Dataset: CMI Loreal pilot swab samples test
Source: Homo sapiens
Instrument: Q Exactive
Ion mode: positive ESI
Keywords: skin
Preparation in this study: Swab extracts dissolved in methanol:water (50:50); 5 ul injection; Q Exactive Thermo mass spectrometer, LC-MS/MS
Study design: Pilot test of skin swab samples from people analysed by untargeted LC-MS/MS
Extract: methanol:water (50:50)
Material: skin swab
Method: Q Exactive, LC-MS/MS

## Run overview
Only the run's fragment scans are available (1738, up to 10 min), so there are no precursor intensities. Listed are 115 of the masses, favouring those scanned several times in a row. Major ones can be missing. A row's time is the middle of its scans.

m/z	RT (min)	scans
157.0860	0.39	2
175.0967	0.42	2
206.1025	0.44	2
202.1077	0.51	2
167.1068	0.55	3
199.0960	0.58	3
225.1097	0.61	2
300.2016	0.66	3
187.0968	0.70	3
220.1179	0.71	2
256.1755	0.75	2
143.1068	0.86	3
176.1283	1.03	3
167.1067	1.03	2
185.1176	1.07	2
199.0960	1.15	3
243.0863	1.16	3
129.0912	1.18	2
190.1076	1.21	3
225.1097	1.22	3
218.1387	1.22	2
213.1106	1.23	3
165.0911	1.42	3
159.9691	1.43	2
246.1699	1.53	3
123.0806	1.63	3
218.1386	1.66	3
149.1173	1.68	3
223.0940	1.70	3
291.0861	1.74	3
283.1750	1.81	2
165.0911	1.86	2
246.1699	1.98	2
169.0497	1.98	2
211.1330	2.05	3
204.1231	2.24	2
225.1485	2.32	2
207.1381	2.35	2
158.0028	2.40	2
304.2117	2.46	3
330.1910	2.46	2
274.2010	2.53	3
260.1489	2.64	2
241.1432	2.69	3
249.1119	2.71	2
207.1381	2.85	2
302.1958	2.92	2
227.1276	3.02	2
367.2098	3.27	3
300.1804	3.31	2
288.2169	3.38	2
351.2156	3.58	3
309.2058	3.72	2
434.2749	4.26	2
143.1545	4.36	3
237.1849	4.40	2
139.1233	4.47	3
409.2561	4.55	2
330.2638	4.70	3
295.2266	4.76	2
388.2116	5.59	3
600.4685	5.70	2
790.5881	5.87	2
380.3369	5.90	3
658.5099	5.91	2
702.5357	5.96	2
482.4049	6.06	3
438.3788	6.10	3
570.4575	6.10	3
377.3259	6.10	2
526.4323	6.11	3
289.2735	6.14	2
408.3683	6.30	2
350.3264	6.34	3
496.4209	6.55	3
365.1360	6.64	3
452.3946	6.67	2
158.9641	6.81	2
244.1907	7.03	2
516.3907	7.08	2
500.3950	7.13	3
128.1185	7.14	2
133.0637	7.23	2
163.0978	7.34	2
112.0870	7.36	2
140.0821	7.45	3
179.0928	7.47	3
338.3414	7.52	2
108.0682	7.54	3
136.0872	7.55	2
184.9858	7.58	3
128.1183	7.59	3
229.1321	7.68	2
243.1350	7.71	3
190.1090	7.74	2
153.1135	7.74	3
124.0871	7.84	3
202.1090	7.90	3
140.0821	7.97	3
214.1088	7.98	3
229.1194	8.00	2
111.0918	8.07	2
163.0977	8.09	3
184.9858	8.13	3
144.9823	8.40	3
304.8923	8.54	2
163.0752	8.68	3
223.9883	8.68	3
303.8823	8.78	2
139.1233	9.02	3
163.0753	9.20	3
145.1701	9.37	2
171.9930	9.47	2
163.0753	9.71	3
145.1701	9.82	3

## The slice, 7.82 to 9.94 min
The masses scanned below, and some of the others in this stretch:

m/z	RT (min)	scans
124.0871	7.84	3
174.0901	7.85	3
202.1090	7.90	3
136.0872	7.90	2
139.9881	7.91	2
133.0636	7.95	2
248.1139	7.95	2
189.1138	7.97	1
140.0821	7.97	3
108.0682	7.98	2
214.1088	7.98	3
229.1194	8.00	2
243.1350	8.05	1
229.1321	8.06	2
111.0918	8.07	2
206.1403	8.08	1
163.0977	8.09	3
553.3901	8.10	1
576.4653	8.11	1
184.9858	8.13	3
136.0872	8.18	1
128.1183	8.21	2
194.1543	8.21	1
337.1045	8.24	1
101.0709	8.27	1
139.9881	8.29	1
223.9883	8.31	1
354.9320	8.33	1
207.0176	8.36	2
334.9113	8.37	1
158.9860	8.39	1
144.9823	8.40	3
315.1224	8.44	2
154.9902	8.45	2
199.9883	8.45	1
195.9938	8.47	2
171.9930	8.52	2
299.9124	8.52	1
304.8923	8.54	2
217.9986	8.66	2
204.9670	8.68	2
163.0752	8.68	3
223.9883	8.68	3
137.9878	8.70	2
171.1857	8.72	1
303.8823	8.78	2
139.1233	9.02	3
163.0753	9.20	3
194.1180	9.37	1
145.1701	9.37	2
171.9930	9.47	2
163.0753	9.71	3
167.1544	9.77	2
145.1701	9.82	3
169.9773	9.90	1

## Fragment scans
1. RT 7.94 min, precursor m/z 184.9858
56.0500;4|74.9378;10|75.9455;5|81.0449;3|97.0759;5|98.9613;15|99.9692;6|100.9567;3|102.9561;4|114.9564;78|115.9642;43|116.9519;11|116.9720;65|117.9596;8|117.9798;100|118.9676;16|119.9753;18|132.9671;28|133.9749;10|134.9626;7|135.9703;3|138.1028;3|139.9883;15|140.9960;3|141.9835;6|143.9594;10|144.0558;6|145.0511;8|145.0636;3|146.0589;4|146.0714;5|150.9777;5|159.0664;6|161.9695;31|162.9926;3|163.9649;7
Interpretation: Likely inorganic or metal-containing ion. A better scan would help confirm this. Confidence 0.78.

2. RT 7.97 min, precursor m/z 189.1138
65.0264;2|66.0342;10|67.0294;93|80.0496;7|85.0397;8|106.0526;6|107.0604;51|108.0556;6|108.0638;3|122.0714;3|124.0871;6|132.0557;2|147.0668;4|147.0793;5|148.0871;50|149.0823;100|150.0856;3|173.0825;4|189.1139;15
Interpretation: Best ion formula, uncertain: C10H13N4+. The call may need more than this one scan. Confidence 0.77.
Peaks: 66.0342: C4H4N+; 67.0294: C3H3N2+; 80.0496: C5H6N+; 107.0604: C6H7N2+ (C4H6N2 lost); 108.0556: C5H6N3+ (C5H7N lost); 124.0871: C6H10N3+ (C4H3N lost); 147.0668: C7H7N4+ (C3H6 lost); 148.0871: C8H10N3+ (C2H3N lost); 149.0823: C7H9N4+ (C3H4 lost); 173.0825: C9H9N4+ (CH4 lost); 189.1139: C10H13N4+ (precursor)

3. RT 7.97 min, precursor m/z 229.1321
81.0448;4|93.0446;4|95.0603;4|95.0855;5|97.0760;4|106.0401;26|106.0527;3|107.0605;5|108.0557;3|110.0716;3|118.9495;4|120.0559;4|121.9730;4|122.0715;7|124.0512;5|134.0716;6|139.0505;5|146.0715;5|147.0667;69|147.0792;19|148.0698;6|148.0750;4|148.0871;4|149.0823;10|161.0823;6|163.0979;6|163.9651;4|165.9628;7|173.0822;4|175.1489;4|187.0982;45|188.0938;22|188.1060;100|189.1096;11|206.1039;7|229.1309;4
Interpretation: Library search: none. Formula: undetermined. Fragments with one fitting formula: 163.0979 C8H11N4+, 161.0823 C8H9N4+, 95.0855 C7H11+.

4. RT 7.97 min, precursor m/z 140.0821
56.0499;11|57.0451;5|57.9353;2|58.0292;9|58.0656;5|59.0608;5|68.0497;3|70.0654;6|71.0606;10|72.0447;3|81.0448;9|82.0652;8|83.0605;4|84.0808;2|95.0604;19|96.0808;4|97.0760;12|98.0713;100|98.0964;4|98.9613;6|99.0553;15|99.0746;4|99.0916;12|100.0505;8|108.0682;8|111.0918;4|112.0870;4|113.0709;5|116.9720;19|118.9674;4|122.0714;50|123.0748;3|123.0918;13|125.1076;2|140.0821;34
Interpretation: C6H10N3O+; most likely C6H9N3O as [M+H]+. No structure assigned. Confidence 0.85.
Peaks: 56.0499: C3H6N+ (C3H4N2O lost); 57.0451: C2H5N2+ (C4H5NO lost); 58.0292: C2H4NO+ (C4H6N2 lost); 58.0656: C3H8N+ (C3H2N2O lost); 59.0608: C2H7N2+ (C4H3NO lost); 70.0654: C4H8N+ (C2H2N2O lost); 71.0606: C3H7N2+ (C3H3NO lost); 81.0448: C4H5N2+ (C2H5NO lost); 82.0652: C5H8N+ (CH2N2O lost); 95.0604: C5H7N2+ (CH3NO lost); 97.0760: C5H9N2+ (HNCO lost); 98.0713: C4H8N3+ (C2H2O lost); 99.0553: C4H7N2O+ (C2H3N lost); 100.0505: C3H6N3O+ (C3H4 lost); 113.0709: C5H9N2O+ (HCN lost); 122.0714: C6H8N3+ (H2O lost); 140.0821: C6H10N3O+ (precursor)

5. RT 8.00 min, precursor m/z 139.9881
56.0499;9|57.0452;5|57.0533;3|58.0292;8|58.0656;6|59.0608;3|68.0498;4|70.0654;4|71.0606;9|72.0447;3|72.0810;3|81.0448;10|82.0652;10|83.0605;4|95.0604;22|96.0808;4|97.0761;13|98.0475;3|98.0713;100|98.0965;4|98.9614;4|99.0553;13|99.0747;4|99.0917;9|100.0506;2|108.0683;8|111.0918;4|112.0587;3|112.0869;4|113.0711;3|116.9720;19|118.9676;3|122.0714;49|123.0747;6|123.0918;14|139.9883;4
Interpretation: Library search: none. Formula: undetermined.

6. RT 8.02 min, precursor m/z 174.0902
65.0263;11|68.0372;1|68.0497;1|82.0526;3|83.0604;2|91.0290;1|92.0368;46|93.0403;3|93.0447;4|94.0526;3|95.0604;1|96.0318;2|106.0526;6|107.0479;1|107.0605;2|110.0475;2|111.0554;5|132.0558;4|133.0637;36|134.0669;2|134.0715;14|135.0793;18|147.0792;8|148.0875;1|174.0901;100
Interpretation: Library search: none. Formula: undetermined. Mass differences fit HCN to 147.0792. Fragments with one fitting formula: 134.0715 C7H8N3+, 132.0558 C7H6N3+.

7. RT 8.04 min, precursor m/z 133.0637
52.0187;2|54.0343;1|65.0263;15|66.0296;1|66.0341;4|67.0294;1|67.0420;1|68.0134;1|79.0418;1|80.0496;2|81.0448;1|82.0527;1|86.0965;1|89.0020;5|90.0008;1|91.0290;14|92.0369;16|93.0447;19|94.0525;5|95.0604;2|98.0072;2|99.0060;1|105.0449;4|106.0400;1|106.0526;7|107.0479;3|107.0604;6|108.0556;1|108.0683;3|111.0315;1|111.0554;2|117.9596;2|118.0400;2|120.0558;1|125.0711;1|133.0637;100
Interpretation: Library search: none. Formula: undetermined. Mass differences fit HCN to 106.0526. Fragments with one fitting formula: 118.0400 C6H4N3+, 105.0449 C6H5N2+, 93.0447 C5H5N2+, 91.0290 C5H3N2+, 66.0341 C4H4N+.

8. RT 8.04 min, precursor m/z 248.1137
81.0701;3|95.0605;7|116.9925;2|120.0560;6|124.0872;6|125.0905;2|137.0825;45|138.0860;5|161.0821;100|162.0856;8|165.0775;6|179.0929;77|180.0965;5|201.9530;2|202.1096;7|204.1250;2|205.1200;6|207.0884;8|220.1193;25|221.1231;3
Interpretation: Best ion formula, uncertain: C11H14N5O2+. Confidence 0.61.
Peaks: 95.0605: C5H7N2+; 120.0560: C6H6N3+; 124.0872: C6H10N3+; 137.0825: C6H9N4+; 161.0821: C8H9N4+ (C3H5NO2 lost); 165.0775: C7H9N4O+ (C4H5NO lost); 179.0929: C8H11N4O+ (C3H3NO lost); 202.1096: C10H12N5+ (CH2O2 lost); 207.0884: C9H11N4O2+ (C2H3N lost); 220.1193: C10H14N5O+ (CO lost)

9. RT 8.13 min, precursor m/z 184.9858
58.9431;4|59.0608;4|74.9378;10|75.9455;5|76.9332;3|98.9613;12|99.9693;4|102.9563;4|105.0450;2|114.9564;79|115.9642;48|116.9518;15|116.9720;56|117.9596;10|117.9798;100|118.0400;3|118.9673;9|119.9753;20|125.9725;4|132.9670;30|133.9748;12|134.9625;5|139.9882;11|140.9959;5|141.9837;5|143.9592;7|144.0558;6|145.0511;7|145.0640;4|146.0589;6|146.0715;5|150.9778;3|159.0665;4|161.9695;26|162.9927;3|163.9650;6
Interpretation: Likely inorganic or metal-containing ion. Confidence 0.80.

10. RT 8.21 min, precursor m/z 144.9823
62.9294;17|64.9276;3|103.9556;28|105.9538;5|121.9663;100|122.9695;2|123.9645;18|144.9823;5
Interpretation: Likely inorganic or metal-containing ion. Confidence 0.80.

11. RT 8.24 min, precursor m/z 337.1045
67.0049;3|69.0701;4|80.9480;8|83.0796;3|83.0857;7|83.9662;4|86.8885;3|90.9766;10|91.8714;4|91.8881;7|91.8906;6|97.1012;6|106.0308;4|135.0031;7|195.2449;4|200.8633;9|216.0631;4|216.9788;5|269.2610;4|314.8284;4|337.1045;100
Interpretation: Composition C18H18NaO5+; not identified further. This ion alone may not settle the call.

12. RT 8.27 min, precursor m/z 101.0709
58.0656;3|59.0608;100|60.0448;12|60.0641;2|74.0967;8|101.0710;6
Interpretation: C4H9N2O+; most likely C4H8N2O as [M+H]+. No structure assigned. Confidence 0.78.
Structure candidates for C4H8N2O [M+H]+, most likely first: N-(1-aminoethenyl)acetamide, C=C(N)NC(C)=O: 0.09; N-(methyliminomethyl)acetamide, CN=CNC(C)=O: 0.07; something else: 0.84
Peaks: 59.0608: C2H7N2+ (C2H2O lost); 60.0448: C2H6NO+ (C2H3N lost); 101.0710: C4H9N2O+ (precursor)

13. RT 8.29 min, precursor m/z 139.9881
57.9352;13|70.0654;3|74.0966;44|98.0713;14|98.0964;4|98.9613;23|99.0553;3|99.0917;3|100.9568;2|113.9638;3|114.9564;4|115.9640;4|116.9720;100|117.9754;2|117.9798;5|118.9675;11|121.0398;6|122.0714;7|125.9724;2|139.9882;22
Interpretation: Likely inorganic or metal-containing ion. Confidence 0.80.

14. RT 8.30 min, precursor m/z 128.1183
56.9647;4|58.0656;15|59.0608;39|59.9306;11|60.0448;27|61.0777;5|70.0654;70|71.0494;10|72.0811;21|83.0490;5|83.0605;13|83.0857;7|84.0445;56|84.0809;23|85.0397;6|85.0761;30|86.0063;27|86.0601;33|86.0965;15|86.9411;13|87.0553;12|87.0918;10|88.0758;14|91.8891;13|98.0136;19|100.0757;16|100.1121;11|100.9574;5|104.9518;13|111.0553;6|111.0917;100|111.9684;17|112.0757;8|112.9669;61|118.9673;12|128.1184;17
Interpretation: C6H14N3+; most likely C6H13N3 as [M+H]+. No structure assigned.

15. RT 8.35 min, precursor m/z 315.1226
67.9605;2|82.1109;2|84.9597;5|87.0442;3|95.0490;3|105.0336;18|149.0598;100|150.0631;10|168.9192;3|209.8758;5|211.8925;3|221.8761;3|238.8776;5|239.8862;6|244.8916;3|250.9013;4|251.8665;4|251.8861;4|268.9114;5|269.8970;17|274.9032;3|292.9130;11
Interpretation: Likely Diethylene glycol dibenzoate, O=C(OCCOCCOC(=O)c1ccccc1)c1ccccc1 (C18H18O5, [M+H]+). Confidence 0.81.
Structure candidates for C18H18O5 [M+H]+, most likely first: Diethylene glycol dibenzoate, O=C(OCCOCCOC(=O)c1ccccc1)c1ccccc1: 0.81; something else: 0.19
Peaks: 105.0336: C7H5O+ benzoyl; 149.0598: C9H9O2+ (piece *CCOC(=O)c1ccccc1)

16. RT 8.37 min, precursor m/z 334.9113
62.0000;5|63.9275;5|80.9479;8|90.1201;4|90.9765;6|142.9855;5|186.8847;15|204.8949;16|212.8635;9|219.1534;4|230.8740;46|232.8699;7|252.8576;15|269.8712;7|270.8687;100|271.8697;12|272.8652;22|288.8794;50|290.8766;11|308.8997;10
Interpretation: Likely inorganic or metal-containing ion. Confidence 0.80.

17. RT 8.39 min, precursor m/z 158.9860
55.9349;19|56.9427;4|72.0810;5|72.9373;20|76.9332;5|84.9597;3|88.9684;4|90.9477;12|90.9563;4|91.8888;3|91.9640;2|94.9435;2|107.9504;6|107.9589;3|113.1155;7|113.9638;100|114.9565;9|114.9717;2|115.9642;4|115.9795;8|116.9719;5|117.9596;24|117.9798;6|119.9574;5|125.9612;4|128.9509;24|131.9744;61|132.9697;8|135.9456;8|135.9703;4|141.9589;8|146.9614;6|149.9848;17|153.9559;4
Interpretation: Likely inorganic or metal-containing ion. Confidence 0.80.

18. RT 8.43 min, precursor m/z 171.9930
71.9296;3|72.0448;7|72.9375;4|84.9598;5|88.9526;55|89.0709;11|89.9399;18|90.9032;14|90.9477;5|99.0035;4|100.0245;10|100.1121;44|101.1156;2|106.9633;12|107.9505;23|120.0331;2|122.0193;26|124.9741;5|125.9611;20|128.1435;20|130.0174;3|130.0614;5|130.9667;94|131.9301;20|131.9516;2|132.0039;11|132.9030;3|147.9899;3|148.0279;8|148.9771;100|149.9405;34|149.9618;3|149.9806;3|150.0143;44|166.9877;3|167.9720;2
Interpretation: Likely inorganic or metal-containing ion. Confidence 0.80.

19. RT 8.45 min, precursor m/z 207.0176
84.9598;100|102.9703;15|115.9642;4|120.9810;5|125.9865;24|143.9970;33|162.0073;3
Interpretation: Likely inorganic or metal-containing ion. Confidence 0.80.

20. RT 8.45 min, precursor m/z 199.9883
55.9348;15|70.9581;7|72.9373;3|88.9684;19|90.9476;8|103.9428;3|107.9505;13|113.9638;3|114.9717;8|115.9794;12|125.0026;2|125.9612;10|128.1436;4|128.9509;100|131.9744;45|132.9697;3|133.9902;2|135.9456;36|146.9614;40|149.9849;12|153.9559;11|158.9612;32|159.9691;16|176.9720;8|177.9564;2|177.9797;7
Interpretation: Likely inorganic or metal-containing ion. Confidence 0.80.

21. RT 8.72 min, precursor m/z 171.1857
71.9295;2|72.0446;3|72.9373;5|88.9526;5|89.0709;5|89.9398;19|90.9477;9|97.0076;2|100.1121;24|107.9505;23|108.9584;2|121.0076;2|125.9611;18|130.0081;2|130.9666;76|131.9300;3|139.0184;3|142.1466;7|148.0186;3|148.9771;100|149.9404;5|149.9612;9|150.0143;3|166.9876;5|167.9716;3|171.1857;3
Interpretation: Best ion formula, uncertain: C10H23N2+. The call may need more than this one scan. Some main peaks are unassigned, so the spectrum may be mixed.

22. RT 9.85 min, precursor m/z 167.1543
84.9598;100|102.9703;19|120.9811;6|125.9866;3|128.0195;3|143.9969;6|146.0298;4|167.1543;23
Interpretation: Best ion formula, uncertain: C10H19N2+. The call may need more than this one scan. Some main peaks are unassigned, so the spectrum may be mixed.

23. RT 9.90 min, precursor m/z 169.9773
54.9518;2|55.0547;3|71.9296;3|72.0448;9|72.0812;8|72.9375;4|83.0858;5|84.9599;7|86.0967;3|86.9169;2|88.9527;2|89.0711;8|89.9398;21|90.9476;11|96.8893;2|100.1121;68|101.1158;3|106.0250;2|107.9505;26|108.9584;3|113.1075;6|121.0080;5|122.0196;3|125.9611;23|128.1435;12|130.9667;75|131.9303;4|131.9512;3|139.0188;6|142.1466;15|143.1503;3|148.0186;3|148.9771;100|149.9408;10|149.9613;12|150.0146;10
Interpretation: Probably not a sample metabolite as such: iron adduct ion, FeC4H6N2O2+. Confidence 0.97.

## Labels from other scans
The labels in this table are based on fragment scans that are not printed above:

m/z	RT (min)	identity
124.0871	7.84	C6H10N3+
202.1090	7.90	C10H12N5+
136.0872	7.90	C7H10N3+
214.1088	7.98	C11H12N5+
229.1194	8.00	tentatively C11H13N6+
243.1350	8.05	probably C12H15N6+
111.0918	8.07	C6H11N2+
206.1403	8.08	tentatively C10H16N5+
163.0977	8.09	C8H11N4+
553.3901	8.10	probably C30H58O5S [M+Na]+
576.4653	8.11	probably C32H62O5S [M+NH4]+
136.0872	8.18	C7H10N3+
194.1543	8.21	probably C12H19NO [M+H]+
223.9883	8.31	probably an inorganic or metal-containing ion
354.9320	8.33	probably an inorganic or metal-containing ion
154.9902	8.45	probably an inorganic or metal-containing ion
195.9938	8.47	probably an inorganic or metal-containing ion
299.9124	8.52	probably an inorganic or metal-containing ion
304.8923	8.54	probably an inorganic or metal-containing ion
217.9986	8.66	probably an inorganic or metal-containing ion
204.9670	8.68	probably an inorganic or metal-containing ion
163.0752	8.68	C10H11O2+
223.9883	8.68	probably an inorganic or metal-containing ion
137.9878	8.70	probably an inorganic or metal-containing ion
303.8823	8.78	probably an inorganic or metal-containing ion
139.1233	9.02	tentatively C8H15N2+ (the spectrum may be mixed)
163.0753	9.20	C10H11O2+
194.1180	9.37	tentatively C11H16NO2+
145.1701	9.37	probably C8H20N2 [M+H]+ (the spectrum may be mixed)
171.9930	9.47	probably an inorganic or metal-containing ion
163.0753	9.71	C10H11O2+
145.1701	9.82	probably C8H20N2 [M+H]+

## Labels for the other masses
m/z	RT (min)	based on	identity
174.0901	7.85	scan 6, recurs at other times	not assigned (perhaps background, or a peak's tail)
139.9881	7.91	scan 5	not assigned
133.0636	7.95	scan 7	not assigned
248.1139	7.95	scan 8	tentatively C11H14N5O2+
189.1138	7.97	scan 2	tentatively C10H13N4+
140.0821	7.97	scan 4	probably C6H9N3O [M+H]+
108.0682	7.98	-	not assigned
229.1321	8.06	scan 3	not assigned
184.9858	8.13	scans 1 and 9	probably an inorganic or metal-containing ion
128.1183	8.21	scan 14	probably C6H13N3 [M+H]+
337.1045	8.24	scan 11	probably C18H18NaO5+
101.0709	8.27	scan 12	probably C4H8N2O [M+H]+
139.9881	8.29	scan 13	probably an inorganic or metal-containing ion
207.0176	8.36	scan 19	probably an inorganic or metal-containing ion
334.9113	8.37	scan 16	probably an inorganic or metal-containing ion
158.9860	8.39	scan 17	probably an inorganic or metal-containing ion
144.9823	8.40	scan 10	probably an inorganic or metal-containing ion
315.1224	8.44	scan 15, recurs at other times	likely Diethylene glycol dibenzoate, C18H18O5 [M+H]+, usually a lab contaminant (perhaps background, or a peak's tail)
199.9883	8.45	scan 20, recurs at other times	probably an inorganic or metal-containing ion (perhaps background, or a peak's tail)
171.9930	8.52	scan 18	probably an inorganic or metal-containing ion
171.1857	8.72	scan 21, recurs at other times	tentatively C10H23N2+ (the spectrum may be mixed) (perhaps background, or a peak's tail)
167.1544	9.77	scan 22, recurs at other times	tentatively C10H19N2+ (the spectrum may be mixed) (perhaps background, or a peak's tail)
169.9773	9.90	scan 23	probably an iron adduct ion